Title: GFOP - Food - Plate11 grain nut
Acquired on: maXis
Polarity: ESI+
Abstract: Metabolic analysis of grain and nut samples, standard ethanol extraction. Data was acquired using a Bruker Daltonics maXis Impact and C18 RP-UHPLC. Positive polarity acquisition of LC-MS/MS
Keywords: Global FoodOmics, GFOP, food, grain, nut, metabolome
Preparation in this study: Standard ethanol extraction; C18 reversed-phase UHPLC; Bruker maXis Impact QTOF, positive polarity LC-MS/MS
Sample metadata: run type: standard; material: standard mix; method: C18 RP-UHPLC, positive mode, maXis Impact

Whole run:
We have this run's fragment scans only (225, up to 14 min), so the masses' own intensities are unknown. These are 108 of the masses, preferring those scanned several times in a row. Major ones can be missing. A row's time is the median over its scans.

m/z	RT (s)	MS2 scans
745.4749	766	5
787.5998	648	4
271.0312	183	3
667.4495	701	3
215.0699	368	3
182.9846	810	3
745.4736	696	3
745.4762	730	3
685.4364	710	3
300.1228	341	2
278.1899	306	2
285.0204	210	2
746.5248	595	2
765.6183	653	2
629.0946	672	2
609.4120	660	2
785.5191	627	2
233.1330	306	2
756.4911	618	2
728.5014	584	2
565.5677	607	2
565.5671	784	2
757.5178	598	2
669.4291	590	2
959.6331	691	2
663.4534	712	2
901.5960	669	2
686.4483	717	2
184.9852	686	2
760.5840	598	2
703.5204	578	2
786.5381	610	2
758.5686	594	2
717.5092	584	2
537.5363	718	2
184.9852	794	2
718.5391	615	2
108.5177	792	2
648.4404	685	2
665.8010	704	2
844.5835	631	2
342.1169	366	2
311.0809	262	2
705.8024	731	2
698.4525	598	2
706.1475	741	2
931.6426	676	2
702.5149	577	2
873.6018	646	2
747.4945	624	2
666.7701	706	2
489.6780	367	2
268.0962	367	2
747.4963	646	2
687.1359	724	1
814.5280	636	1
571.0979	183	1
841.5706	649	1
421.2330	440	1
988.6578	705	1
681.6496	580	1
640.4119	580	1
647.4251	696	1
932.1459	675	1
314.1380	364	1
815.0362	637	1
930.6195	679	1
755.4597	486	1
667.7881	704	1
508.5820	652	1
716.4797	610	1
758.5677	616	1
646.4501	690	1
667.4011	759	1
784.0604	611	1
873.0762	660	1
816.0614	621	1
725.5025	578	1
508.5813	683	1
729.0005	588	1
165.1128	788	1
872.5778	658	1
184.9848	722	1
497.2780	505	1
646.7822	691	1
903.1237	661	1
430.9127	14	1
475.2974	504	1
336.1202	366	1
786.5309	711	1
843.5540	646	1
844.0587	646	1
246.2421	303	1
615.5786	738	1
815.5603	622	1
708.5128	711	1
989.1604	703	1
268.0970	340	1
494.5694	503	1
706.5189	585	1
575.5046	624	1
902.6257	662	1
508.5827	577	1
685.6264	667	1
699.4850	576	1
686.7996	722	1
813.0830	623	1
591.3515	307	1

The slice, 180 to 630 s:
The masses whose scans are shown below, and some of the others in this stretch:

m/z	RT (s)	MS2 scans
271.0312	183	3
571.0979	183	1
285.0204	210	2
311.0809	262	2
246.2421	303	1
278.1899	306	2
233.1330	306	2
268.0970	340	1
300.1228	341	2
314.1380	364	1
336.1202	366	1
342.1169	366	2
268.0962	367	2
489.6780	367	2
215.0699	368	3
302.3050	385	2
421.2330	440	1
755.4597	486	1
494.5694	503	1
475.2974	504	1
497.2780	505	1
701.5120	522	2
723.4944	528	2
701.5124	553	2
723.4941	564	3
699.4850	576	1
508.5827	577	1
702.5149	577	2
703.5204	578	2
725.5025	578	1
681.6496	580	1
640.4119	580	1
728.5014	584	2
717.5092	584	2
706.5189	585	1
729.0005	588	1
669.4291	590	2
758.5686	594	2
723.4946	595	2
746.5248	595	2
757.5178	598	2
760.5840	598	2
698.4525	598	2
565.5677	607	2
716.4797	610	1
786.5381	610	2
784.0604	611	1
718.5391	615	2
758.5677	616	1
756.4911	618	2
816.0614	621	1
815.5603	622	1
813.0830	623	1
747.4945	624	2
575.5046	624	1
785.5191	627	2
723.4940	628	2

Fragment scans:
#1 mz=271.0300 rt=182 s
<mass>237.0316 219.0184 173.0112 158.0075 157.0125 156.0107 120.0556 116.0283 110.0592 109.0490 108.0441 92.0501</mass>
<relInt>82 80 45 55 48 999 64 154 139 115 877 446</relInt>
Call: No confident formula. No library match.

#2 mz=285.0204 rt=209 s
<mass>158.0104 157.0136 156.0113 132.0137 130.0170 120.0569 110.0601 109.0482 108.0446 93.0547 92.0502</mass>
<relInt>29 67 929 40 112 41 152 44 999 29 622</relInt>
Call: [M+H]+, C10H9ClN4O2S, Nc1ccc(S(=O)(=O)Nc2ccc(Cl)nn2)cc1, Sulfachloropyridazine [level 2].
Peaks:
- 92.0502: C6H6N+ (*c1ccc(N)cc1)
- 108.0446: C6H6NO+
- 110.0601: C6H8NO+
- 130.0170: C4H5ClN3+ (*Nc1ccc(Cl)nn1)
- 156.0113: C6H6NO2S+ (*S(=O)(=O)c1ccc(N)cc1)

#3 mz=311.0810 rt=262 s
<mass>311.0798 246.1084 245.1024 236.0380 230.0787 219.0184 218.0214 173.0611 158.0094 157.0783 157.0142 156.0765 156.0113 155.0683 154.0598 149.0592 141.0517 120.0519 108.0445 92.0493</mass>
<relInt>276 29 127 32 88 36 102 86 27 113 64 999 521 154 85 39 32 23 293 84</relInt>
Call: Likely Sulfadimethoxine, COc1cc(NS(=O)(=O)c2ccc(N)cc2)nc(OC)n1 (C12H14N4O4S, [M+H]+). Confidence 0.79. Class: Benzene and substituted derivatives.
Chance of each structure for C12H14N4O4S [M+H]+:
- 0.79 Sulfadimethoxine, COc1cc(NS(=O)(=O)c2ccc(N)cc2)nc(OC)n1
- 0.09 sulphamoprine, COc1cc(OC)nc(NS(=O)(=O)c2ccc(N)cc2)n1
- 0.05 Sulfadoxine, COc1ncnc(NS(=O)(=O)c2ccc(N)cc2)c1OC
- 0.07 something else
Peaks:
- 92.0493: C6H6N+ (*c1ccc(N)cc1)
- 108.0445: C6H6NO+
- 155.0683: C6H9N3O2+•
- 156.0113: C6H6NO2S+ (*S(=O)(=O)c1ccc(N)cc1)
- 156.0765: C6H10N3O2+ (*Nc1cc(OC)nc(OC)n1)
- 245.1024: C12H13N4O2+ loss of H2O2S
- 311.0798: C12H15N4O4S+ (precursor)

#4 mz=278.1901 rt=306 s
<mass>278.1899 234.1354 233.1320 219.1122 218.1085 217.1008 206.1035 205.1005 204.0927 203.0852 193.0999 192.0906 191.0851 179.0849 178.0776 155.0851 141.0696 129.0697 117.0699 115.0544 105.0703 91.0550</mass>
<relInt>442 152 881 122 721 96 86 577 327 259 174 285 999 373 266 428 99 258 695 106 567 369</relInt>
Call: The ion is C20H24N+. Confidence 1.00.
Peaks:
- 91.0550: C7H7+
- 105.0703: C8H9+
- 115.0544: C9H7+
- 117.0699: C9H9+
- 129.0697: C10H9+
- 141.0696: C11H9+
- 155.0851: C12H11+
- 178.0776: C14H10+•
- 179.0849: C14H11+ loss of C6H13N
- 191.0851: C15H11+ loss of C5H13N
- 204.0927: C16H12+•
- 205.1005: C16H13+ loss of C4H11N
- 218.1085: C17H14+•
- 233.1320: C18H17+ loss of C2H7N
- 278.1899: C20H24N+ (precursor)

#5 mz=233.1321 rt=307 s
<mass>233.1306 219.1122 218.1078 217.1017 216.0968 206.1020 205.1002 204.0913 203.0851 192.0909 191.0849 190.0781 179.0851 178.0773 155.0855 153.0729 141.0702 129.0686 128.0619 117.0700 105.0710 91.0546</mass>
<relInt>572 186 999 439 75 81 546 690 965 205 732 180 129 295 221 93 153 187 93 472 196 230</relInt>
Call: Mass differences fit C2H4 to 205.1002, C3H6 to 191.0849, C6H6 to 155.0855. Low-mass fragments fit 155.0855 C12H11+, 141.0702 C11H9+, 117.0700 C9H9+, 91.0546 C7H7+. Formula candidates: C10H21N2O2S+, score 0.15. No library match.

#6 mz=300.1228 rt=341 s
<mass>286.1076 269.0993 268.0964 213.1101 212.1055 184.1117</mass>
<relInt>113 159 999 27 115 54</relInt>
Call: Ion C17H18NO4+, likely [M+H]+ of C17H17NO4; structure open. Confidence 1.00.
Chance of each structure for C17H17NO4 [M+H]+:
- 0.20 COC(=O)c1cc2cc3c4c(c2oc1=O)CCCN4CCC3 (in silico)
- 0.80 something else
Peaks:
- 184.1117: C13H14N+
- 268.0964: C16H14NO3+ loss of CH4O
- 286.1076: C16H16NO4+ loss of CH2

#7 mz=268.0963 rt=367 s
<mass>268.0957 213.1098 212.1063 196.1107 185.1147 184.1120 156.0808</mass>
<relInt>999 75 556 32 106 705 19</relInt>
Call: The ion is C16H14NO3+. Confidence 0.99. Class: Coumarins and derivatives. Possibly formed in the source.
Peaks:
- 184.1120: C13H14N+ loss of C3O3
- 212.1063: C14H14NO+ loss of C2O2
- 268.0957: C16H14NO3+ (precursor)

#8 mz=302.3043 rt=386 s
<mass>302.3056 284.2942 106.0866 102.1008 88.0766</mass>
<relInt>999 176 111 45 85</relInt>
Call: Ion C18H40NO2+, likely [M+H]+ of C18H39NO2; structure open. Confidence 0.73.
Chance of each structure for C18H39NO2 [M+H]+:
- 0.24 2,2'-(Tetradecylimino)diethanol, CCCCCCCCCCCCCCN(CCO)CCO
- 0.76 something else
Peaks:
- 88.0766: C4H10NO+
- 106.0866: C4H12NO2+
- 284.2942: C18H38NO+ loss of H2O
- 302.3056: C18H40NO2+ (precursor)

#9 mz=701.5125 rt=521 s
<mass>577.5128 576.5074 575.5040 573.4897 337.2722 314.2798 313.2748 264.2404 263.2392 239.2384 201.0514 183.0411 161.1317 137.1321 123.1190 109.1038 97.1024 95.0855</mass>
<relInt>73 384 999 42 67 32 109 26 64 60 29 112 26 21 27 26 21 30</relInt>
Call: Ion C39H74O8P+, likely [M+H]+ of C39H73O8P; structure open. Confidence 1.00.
Peaks:
- 183.0411: C5H12O5P+
- 313.2748: C19H37O3+
- 573.4897: C37H65O4+
- 575.5040: C37H67O4+

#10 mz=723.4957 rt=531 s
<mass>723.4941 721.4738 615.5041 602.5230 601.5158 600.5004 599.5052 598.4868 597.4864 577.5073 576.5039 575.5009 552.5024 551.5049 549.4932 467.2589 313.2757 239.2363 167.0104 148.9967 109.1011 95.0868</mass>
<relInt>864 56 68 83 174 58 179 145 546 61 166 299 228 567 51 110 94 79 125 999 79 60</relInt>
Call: [M+Na]+ of C39H73O8P; a weak lead is CCCCCC=CCC=CCCCCCCCC(=O)OCC(COP(=O)(O)OCC)OC(=O)CCCCCCCCCCCCCCC or something close to it. Confidence 0.52.
Peaks:
- 109.1011: C8H13+
- 148.9967: C2H7NaO4P+
- 239.2363: C16H31O+
- 551.5049: C35H67O4+
- 575.5009: C35H68NaO4+
- 601.5158: C37H70NaO4+
- 723.4941: C39H73NaO8P+ (precursor)

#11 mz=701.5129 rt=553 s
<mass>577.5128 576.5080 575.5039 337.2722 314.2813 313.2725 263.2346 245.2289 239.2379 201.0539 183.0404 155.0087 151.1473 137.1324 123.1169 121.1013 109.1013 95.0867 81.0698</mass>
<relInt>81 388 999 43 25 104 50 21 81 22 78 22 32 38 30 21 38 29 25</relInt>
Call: Ion C39H74O8P+, likely [M+H]+ of C39H73O8P; structure open. Confidence 1.00. Class: Glycerophospholipids.
Peaks:
- 239.2379: C16H31O+
- 313.2725: C19H37O3+
- 575.5039: C37H67O4+

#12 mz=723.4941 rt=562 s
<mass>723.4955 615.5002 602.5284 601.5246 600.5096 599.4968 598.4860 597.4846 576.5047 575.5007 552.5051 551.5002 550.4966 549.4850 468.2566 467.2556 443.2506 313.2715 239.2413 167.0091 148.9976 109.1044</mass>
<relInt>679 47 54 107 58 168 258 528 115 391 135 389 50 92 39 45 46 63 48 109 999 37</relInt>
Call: [M+Na]+ of C39H73O8P; a weak lead is CCCCCC=CCC=CCCCCCCCC(=O)OCC(COP(=O)(O)OCC)OC(=O)CCCCCCCCCCCCCCC or something close to it. Confidence 0.52.
Peaks:
- 148.9976: C2H7NaO4P+
- 467.2556: C23H41NaO6P+
- 549.4850: C33H66NaO4+
- 551.5002: C33H68NaO4+
- 575.5007: C35H68NaO4+
- 615.5002: C39H67O5+
- 723.4955: C39H73NaO8P+ (precursor)

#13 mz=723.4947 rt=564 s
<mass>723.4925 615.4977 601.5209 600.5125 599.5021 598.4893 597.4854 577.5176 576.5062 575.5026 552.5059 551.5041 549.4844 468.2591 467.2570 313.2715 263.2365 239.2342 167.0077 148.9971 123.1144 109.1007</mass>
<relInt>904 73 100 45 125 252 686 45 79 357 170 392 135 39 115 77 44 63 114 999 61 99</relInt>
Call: [M+Na]+ of C39H73O8P; a weak lead is CCCCCC=CCC=CCCCCCCCC(=O)OCC(COP(=O)(O)OCC)OC(=O)CCCCCCCCCCCCCCC or something close to it. Confidence 0.52.
Peaks:
- 109.1007: C8H13+
- 148.9971: C2H7NaO4P+
- 167.0077: C2H9NaO5P+
- 263.2365: C18H31O+
- 549.4844: C33H66NaO4+
- 551.5041: C35H67O4+
- 599.5021: C37H68NaO4+
- 723.4925: C39H73NaO8P+ (precursor)

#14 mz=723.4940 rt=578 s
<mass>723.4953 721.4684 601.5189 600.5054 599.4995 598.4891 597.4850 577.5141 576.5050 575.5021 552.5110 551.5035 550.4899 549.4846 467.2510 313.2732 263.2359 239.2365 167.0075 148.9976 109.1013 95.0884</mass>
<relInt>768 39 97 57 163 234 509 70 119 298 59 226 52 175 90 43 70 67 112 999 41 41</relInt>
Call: [M+Na]+ of C39H73O8P; a weak lead is CCCCCC=CCC=CCCCCCCCC(=O)OCC(COP(=O)(O)OCC)OC(=O)CCCCCCCCCCCCCCC or something close to it. Confidence 0.53.
Peaks:
- 109.1013: C8H13+
- 148.9976: C2H7NaO4P+
- 167.0075: C2H9NaO5P+
- 239.2365: C16H31O+
- 313.2732: C19H37O3+
- 549.4846: C33H66NaO4+
- 599.4995: C37H68NaO4+
- 601.5189: C37H70NaO4+
- 723.4953: C39H73NaO8P+ (precursor)

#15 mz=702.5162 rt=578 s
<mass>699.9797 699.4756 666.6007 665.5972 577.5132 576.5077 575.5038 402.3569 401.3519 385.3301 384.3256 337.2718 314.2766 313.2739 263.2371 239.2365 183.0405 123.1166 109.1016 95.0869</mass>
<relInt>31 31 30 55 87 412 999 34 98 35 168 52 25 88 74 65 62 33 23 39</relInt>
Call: Ion C39H74O8P+, likely [M+H]+ of C39H73O8P; structure open. What was isolated is the M+1 isotope of that ion. Confidence 0.71.

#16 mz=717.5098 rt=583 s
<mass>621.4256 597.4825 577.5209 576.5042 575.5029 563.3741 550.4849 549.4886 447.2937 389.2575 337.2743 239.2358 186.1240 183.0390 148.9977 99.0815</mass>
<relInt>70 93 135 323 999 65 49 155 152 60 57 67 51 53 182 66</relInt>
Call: Ion formula probably C39H74O9P+. A better scan would help confirm this. Confidence 0.65.
Chance of each structure for C39H73O9P [M+H]+:
- 0.25 CCCCCCC=CCCCCCCCCCC(=O)OC(COC(=O)CCCCCCCC=CCCCCCC)COP(=O)(O)OCCO
- 0.18 Phosphatidyl ethanol, CCCCCCC=CCCCCCCCC(=O)OC(COC(=O)CCCCCCCC=CCCCCCCCC)COP(=O)(O)OCCO
- 0.57 something else
Peaks:
- 337.2743: C21H37O3+
- 549.4886: C35H65O4+
- 575.5029: C37H67O4+
- 577.5209: C37H69O4+
- 621.4256: C36H62O6P+

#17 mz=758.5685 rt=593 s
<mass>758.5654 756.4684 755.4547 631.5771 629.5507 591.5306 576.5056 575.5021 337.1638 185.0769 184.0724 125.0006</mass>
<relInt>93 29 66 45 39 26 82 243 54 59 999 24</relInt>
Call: PC 34:2, C42H80NO8P, [M+H]+; phosphatidylcholine by its class-specific fragments.
Peaks:
- 575.5021: C37H67O4+
- 758.5654: C42H81NO8P+ (precursor)

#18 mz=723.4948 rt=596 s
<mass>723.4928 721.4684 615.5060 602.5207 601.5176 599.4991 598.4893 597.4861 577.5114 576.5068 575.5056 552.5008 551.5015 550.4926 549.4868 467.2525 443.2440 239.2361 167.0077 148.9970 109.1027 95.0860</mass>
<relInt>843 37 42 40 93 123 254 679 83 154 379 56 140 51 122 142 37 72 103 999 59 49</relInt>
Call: [M+Na]+ of C39H73O8P; a weak lead is CCCCCC=CCC=CCCCCCCCC(=O)OCC(COP(=O)(O)OCC)OC(=O)CCCCCCCCCCCCCCC or something close to it. Confidence 0.53.
Peaks:
- 95.0860: C7H11+
- 148.9970: C2H7NaO4P+
- 167.0077: C2H9NaO5P+
- 239.2361: C16H31O+
- 467.2525: C23H41NaO6P+
- 575.5056: C37H67O4+
- 599.4991: C37H68NaO4+
- 601.5176: C37H70NaO4+
- 723.4928: C39H73NaO8P+ (precursor)

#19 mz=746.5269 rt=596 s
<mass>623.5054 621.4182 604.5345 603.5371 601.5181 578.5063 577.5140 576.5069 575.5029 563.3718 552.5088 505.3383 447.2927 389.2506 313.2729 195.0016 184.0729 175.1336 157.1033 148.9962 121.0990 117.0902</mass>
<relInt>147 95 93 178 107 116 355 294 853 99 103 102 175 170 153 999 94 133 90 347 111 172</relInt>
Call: Ion formula probably C36H76NO14+. The call may need more than this one scan.

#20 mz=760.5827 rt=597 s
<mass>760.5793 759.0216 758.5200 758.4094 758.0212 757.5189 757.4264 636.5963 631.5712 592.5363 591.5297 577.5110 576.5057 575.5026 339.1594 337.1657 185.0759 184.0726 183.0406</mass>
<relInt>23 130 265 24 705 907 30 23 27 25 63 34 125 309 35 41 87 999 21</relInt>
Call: [M+H]+ of PC 34:1, C42H82NO8P (rule-based lipid annotation).
Peaks:
- 184.0726: C5H15NO4P+
- 575.5026: C37H67O4+
- 760.5793: C42H83NO8P+ (precursor)

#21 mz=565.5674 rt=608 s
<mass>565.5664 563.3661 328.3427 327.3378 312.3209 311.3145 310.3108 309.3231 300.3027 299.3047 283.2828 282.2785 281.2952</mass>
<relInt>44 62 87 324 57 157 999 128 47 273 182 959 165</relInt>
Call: [M+H]+ of C36H72N2O2; probably N-[2-(hexadecanoylamino)ethyl]octadecanamide, CCCCCCCCCCCCCCCCCC(=O)NCCNC(=O)CCCCCCCCCCCCCCC or a near isomer. Confidence 0.73. Class: Fatty Acyls.
Peaks:
- 281.2952: C18H37N2+
- 282.2785: C18H36NO+
- 299.3047: C18H39N2O+
- 310.3108: C20H40NO+
- 327.3378: C20H43N2O+
- 565.5664: C36H73N2O2+ (precursor)

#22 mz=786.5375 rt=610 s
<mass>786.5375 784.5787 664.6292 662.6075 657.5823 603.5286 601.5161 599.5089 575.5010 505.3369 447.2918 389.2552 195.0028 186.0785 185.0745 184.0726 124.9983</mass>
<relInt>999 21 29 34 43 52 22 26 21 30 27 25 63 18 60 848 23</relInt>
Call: Ion formula probably C44H78NNaO7P+. Another ion of the same compound would help confirm this. Confidence 0.72.
Peaks:
- 195.0028: C3H9NaO6P+
- 786.5375: C44H78NNaO7P+ (precursor)

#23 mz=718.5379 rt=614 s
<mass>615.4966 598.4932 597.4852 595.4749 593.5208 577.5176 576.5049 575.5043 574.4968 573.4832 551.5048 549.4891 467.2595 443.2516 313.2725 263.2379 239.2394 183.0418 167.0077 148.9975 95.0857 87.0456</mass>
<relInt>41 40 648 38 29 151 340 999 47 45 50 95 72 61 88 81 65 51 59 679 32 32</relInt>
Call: [M+NH4]+ of C39H73O8P; a weak lead is 1-palmitoyl-2-linoleoyl-glycero-3-phosphoethanol, CCCCCC=CCC=CCCCCCCCC(=O)OC(COC(=O)CCCCCCCCCCCCCCC)COP(=O)(O)OCC or something close to it. Confidence 0.70. Class: Glycerophospholipids.
Peaks:
- 183.0418: C5H12O5P+
- 263.2379: C18H31O+
- 313.2725: C19H37O3+
- 549.4891: C35H65O4+
- 551.5048: C35H67O4+
- 574.4968: C33H69NO4P+
- 575.5043: C37H67O4+
- 577.5176: C37H69O4+
- 597.4852: C32H70O7P+
- 615.4966: C39H67O5+

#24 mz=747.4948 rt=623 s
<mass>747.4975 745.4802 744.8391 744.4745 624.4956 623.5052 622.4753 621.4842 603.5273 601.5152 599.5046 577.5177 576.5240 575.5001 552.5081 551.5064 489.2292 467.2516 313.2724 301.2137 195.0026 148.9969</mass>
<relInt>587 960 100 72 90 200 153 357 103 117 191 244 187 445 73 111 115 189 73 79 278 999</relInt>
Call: CCCCCC=CCC=CCCCCCCCC(=O)OCC(COP(=O)(O)OCC)OC(=O)CCCCCCCC=CCC=CCCCCC or a close isomer (C41H73O8P, [M+Na]+). Confidence 0.90. Class: Glycerophospholipids.
Chance of each structure for C41H73O8P [M+Na]+:
- 0.24 CCCCCC=CCC=CCCCCCCCC(=O)OCC(COP(=O)(O)OCC)OC(=O)CCCCCCCC=CCC=CCCCCC
- 0.21 CCCCCC=CCC=CCC=CCC=CCCCC(=O)OC(COC(=O)CCCCCCCCCCCCCCC)COP(=O)(O)OCC
- 0.05 CCC=CCC=CCC=CCC=CCCC(=O)OC(COC(=O)CCCCCCCCCCCCCCCCCCC)COP(=O)(O)OCC
- 0.03 CCCCC=CCC=CCCCCCCCC(=O)OCC(COP(=O)(O)OCC)OC(=O)CCCCCCCC=CCC=CCCCCCC
- 0.47 something else
Peaks:
- 148.9969: C2H7NaO4P+
- 195.0026: C3H9NaO6P+
- 301.2137: C18H30NaO2+
- 313.2724: C19H37O3+
- 467.2516: C23H41NaO6P+
- 551.5064: C35H67O4+
- 575.5001: C35H68NaO4+
- 576.5240: C39H69NaO+•
- 599.5046: C39H67O4+
- 601.5152: C37H70NaO4+
- 622.4753: C37H67O5P+•
- 747.4975: C41H73NaO8P+ (precursor)

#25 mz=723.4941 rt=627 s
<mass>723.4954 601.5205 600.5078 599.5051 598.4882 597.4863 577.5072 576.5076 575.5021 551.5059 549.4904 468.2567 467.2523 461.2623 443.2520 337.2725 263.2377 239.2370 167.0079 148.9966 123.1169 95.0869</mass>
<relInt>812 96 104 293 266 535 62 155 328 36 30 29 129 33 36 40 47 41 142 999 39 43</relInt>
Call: Ion formula probably C39H73NaO8P+. Another ion of the same compound would help confirm this. Confidence 0.50.
Peaks:
- 148.9966: C2H7NaO4P+
- 167.0079: C2H9NaO5P+
- 239.2370: C16H31O+
- 263.2377: C18H31O+
- 467.2523: C23H41NaO6P+
- 723.4954: C39H73NaO8P+ (precursor)

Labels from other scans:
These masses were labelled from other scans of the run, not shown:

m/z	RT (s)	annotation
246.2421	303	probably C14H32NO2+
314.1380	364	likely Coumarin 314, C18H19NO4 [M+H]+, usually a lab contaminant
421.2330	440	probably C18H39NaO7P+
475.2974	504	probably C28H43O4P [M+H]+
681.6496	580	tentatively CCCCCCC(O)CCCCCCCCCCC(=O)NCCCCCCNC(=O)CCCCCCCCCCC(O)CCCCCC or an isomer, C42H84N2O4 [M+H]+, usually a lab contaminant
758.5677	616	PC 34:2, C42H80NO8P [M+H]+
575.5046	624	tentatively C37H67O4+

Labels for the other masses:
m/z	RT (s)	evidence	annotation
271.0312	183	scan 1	unknown
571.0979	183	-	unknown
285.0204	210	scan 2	putatively Sulfachloropyridazine, C10H9ClN4O2S [M+H]+, often an added standard
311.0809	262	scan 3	likely Sulfadimethoxine, C12H14N4O4S [M+H]+, often an added standard
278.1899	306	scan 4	C20H24N+
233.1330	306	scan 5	unknown
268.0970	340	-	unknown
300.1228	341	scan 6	probably C17H17NO4 [M+H]+
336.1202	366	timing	probably [M+Na]+ of the molecule that gives 314.1380 (likely Coumarin 314), usually a lab contaminant
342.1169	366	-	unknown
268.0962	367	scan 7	C16H14NO3+
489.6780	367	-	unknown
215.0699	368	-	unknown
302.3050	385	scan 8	probably C18H39NO2 [M+H]+
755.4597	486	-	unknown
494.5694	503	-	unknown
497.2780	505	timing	probably [M+Na]+ of the molecule that gives 475.2974 (C28H43O4P)
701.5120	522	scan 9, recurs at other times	probably C39H73O8P [M+H]+ (perhaps background, or a peak's tail)
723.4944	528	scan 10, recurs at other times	tentatively CCCCCC=CCC=CCCCCCCCC(=O)OCC(COP(=O)(O)OCC)OC(=O)CCCCCCCCCCCCCCC or an isomer, C39H73O8P [M+Na]+ (perhaps background, or a peak's tail)
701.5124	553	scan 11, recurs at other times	probably C39H73O8P [M+H]+ (perhaps background, or a peak's tail)
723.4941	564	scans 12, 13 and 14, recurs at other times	tentatively CCCCCC=CCC=CCCCCCCCC(=O)OCC(COP(=O)(O)OCC)OC(=O)CCCCCCCCCCCCCCC or an isomer, C39H73O8P [M+Na]+ (perhaps background, or a peak's tail)
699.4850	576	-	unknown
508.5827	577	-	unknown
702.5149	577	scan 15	perhaps an isotope peak of C39H74O8P+
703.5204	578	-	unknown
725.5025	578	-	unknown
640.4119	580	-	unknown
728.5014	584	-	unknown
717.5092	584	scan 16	tentatively C39H74O9P+
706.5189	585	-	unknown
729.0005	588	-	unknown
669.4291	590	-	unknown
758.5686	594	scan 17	PC 34:2, C42H80NO8P [M+H]+
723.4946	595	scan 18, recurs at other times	tentatively CCCCCC=CCC=CCCCCCCCC(=O)OCC(COP(=O)(O)OCC)OC(=O)CCCCCCCCCCCCCCC or an isomer, C39H73O8P [M+Na]+ (perhaps background, or a peak's tail)
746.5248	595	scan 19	tentatively C36H76NO14+
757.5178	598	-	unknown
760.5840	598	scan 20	PC 34:1, C42H82NO8P [M+H]+
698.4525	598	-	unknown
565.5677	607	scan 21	likely N-[2-(hexadecanoylamino)ethyl]octadecanamide or an isomer, C36H72N2O2 [M+H]+, usually a lab contaminant
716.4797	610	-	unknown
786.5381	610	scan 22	tentatively C44H78NNaO7P+
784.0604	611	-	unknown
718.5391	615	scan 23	tentatively 1-palmitoyl-2-linoleoyl-glycero-3-phosphoethanol or an isomer, C39H73O8P [M+NH4]+
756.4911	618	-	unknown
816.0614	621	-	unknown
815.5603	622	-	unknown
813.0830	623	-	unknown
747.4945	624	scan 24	CCCCCC=CCC=CCCCCCCCC(=O)OCC(COP(=O)(O)OCC)OC(=O)CCCCCCCC=CCC=CCCCCC or an isomer, C41H73O8P [M+Na]+
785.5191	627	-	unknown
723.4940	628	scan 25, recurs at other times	tentatively C39H73NaO8P+ (perhaps background, or a peak's tail)

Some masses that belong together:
- At 364 s, 2 masses probably come from one molecule, likely Coumarin 314 (C18H19NO4), usually a lab contaminant: 314.1380 [M+H]+ and 336.1202 [M+Na]+.
- At 504 s, 2 masses probably come from one molecule, C28H43O4P: 475.2974 [M+H]+ and 497.2780 [M+Na]+.